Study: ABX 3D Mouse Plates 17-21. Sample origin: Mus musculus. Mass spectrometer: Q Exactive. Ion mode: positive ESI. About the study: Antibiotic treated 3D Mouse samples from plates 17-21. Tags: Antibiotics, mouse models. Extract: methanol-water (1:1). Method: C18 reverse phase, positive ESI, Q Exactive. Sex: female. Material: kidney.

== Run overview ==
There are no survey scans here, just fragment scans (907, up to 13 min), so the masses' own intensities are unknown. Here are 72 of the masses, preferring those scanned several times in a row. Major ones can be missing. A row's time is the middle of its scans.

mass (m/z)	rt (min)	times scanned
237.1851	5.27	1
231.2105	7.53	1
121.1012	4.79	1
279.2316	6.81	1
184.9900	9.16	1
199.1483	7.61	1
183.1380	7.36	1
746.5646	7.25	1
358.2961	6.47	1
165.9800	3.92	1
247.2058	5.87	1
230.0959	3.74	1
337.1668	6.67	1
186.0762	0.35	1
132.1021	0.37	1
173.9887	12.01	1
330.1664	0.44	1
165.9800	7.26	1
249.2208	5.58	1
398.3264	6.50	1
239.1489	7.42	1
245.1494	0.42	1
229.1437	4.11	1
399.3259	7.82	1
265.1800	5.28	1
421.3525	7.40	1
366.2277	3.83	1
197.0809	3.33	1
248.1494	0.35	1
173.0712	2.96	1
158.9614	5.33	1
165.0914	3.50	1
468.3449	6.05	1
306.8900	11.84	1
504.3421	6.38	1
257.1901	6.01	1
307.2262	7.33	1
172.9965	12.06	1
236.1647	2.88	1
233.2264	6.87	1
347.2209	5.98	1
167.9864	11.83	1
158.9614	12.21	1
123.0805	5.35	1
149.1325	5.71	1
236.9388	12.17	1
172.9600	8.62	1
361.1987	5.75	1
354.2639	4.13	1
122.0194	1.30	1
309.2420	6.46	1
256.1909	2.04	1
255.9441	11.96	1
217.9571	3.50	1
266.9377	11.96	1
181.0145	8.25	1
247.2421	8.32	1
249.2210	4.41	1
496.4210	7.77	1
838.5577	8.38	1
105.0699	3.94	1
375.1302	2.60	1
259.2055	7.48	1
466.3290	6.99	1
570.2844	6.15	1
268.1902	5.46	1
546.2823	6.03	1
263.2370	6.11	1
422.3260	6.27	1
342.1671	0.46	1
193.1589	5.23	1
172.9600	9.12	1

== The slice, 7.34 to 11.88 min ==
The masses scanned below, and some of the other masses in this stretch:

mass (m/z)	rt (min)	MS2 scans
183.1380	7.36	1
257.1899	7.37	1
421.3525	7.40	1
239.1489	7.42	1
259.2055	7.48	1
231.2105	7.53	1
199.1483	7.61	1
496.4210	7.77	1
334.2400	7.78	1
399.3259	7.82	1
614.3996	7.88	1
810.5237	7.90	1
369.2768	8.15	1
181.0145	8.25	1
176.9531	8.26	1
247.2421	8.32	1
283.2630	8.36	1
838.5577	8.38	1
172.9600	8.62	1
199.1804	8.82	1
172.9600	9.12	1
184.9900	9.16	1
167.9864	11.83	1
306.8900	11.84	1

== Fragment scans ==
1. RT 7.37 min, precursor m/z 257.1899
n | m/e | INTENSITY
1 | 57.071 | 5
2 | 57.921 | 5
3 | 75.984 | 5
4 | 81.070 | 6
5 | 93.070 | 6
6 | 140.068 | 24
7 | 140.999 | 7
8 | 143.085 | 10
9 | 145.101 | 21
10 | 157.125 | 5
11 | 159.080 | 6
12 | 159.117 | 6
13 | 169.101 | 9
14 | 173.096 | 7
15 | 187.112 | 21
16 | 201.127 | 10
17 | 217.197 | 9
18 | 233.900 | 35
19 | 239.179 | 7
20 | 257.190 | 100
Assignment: Best ion formula, uncertain: C18H25O+.
Chance of each structure for C18H24O [M+H]+: 5,5,8,8-tetramethyl-3,4,6,7-tetrahydro-2H-anthracen-1-one, CC1(C)CCC(C)(C)c2cc3c(cc21)CCCC3=O (13%); 4,6,6,7,8,8-hexamethyl-2,7-dihydro-1H-as-indacen-3-one, Cc1cc2c(c3c1C(=O)CC3)C(C)(C)C(C)C2(C)C (7%); CC(=O)C=Cc1ccc2c(c1)C(C)(C)CCC2(C)C (6%); something else (74%)
Peak formulas, by exact mass: m/z 57.071 C4H9+; m/z 81.070 C6H9+; m/z 93.070 C7H9+; m/z 143.085 C11H11+; m/z 145.101 C11H13+; m/z 159.080 C11H11O+ (loss of C7H14); m/z 159.117 C12H15+ (loss of C6H10O); m/z 169.101 C13H13+ (loss of C5H12O); m/z 173.096 C12H13O+ (loss of C6H12); m/z 187.112 C13H15O+ (loss of C5H10); m/z 201.127 C14H17O+ (loss of C4H8); m/z 239.179 C18H23+ (loss of H2O); m/z 257.190 C18H25O+ (precursor)

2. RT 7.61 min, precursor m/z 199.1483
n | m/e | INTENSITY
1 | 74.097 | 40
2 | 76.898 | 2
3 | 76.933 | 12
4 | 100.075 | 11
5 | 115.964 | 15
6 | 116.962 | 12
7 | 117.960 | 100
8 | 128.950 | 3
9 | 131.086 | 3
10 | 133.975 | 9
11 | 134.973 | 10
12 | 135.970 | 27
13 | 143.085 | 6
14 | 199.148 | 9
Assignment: Fragments with one fitting formula: 143.085 C11H11+.

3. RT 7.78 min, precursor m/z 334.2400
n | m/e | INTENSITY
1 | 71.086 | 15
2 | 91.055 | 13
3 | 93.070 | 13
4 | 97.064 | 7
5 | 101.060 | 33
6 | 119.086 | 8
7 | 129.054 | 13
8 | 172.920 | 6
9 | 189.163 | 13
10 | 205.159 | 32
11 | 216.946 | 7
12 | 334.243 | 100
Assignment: Fragments with one fitting formula: 119.086 C9H11+, 101.060 C5H9O2+, 93.070 C7H9+, 91.055 C7H7+, 71.086 C5H11+. Formula candidates: C17H36NO3S+, score 0.13.

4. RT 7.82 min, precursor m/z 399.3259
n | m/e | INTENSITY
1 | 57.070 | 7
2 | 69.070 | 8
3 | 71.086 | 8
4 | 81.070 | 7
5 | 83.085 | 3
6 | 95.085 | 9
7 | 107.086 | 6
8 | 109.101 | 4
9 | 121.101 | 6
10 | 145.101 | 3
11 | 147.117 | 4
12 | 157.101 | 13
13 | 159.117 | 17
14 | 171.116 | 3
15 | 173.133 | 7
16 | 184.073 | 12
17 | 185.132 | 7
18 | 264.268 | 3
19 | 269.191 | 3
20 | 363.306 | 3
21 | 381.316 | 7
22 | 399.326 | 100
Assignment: Precursor loses H2O to 381.316, 2 H2O to 363.306. Fragments with one fitting formula: 173.133 C13H17+, 159.117 C12H15+, 157.101 C12H13+, 147.117 C11H15+, 145.101 C11H13+, 121.101 C9H13+, 109.101 C8H13+, 107.086 C8H11+, 95.085 C7H11+, 83.085 C6H11+, 81.070 C6H9+, 71.086 C5H11+, 69.070 C5H9+, 57.070 C4H9+.

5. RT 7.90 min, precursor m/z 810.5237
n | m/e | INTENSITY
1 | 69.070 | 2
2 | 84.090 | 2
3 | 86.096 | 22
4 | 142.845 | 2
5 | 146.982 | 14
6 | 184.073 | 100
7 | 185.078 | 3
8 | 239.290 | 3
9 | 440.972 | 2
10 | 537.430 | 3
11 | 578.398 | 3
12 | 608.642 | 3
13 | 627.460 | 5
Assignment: Likely formula C44H76NO10P ([M+H]+, ion C44H77NO10P+).
Chance of each structure: CCCCCCCCCCCCCCCC(=O)OCC(COP(=O)([O-])OCC[N+](C)(C)C)OC(=O)CCCC=CCC1C=CC(=O)C1=CC1OC1CCCCC as [M+H]+ (4%); CCCCCC=CC=CC(=O)CCCCCCCC(=O)OC(COC(=O)CCCCCCCCc1oc(CCC)c(C)c1C)COP(=O)(O)OCC[N+](C)(C)C as [M+H]+ (3%); CCC=CCC(O)C=CC=CCCCCCCCC(=O)OC(COC(=O)CCCCCCCCc1oc(CCC)c(C)c1C)COP(=O)(O)OCC[N+](C)(C)C as [M+H]+ (3%); CCC=CCC(O)C=CC=CCCCCCCCC(=O)OCC(COP(=O)(O)OCC[N+](C)(C)C)OC(=O)CCCCCCCCc1oc(CCC)c(C)c1C as [M+H]+ (3%); something else (87%)
Peak formulas, by exact mass: m/z 86.096 C5H12N+; m/z 184.073 C5H15NO4P+

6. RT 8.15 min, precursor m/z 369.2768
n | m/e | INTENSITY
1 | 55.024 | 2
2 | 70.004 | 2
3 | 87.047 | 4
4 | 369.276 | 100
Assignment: Composition C23H38NaO2+; not identified further. This ion alone may not settle the call.

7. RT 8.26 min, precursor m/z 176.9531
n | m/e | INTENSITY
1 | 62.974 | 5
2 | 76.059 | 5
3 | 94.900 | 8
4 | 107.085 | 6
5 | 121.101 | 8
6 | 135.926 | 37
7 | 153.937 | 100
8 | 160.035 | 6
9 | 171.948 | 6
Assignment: Reads as inorganic or metal-containing ion.

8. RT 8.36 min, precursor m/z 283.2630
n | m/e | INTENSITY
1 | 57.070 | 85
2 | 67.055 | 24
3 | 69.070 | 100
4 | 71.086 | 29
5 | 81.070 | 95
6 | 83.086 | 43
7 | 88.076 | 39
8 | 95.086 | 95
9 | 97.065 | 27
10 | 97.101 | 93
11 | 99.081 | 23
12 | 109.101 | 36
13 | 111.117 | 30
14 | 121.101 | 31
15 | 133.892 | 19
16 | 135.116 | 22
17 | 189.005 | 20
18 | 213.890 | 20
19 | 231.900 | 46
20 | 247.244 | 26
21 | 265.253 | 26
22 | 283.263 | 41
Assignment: Likely formula C18H34O2 ([M+H]+, ion C18H35O2+).
Peak formulas, by exact mass: m/z 57.070 C4H9+; m/z 67.055 C5H7+; m/z 69.070 C5H9+; m/z 71.086 C5H11+; m/z 81.070 C6H9+; m/z 83.086 C6H11+; m/z 95.086 C7H11+; m/z 97.065 C6H9O+; m/z 97.101 C7H13+; m/z 99.081 C6H11O+; m/z 109.101 C8H13+; m/z 111.117 C8H15+; m/z 121.101 C9H13+; m/z 135.116 C10H15+; m/z 265.253 C18H33O+ (loss of H2O); m/z 283.263 C18H35O2+ (precursor)

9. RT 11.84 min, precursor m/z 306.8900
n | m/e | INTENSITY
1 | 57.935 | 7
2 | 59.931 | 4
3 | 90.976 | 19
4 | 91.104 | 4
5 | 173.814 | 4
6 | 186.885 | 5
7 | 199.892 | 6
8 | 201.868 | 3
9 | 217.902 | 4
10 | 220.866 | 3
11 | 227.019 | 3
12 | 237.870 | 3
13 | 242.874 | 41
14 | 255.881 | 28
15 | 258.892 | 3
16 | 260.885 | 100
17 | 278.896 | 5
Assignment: Reads as inorganic or metal-containing ion.

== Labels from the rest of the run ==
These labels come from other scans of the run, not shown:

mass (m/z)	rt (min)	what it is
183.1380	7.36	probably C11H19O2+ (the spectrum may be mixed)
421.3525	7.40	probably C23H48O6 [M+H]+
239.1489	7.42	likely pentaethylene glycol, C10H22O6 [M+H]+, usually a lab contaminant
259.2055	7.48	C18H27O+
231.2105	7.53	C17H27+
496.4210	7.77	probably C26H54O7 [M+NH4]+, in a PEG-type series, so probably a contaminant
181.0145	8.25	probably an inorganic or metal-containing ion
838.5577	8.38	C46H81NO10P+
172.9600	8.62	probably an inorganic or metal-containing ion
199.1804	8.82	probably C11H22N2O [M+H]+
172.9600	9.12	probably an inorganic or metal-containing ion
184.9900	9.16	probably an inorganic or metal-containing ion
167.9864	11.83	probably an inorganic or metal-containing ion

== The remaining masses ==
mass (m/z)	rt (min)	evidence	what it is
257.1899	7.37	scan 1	tentatively C18H25O+
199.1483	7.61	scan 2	no label
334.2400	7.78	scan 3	no label
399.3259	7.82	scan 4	no label
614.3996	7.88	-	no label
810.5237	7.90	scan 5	probably C44H76NO10P [M+H]+
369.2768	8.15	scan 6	probably C23H38NaO2+
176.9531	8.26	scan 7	probably an inorganic or metal-containing ion
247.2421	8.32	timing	probably [M+H-2H2O]+ of the molecule that gives 283.2630 (C18H34O2)
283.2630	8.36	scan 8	probably C18H34O2 [M+H]+
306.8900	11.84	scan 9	probably an inorganic or metal-containing ion

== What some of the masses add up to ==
- At 8.36 min, 2 masses probably come from one molecule, C18H34O2: 283.2630 [M+H]+ and 247.2421 [M+H-2H2O]+.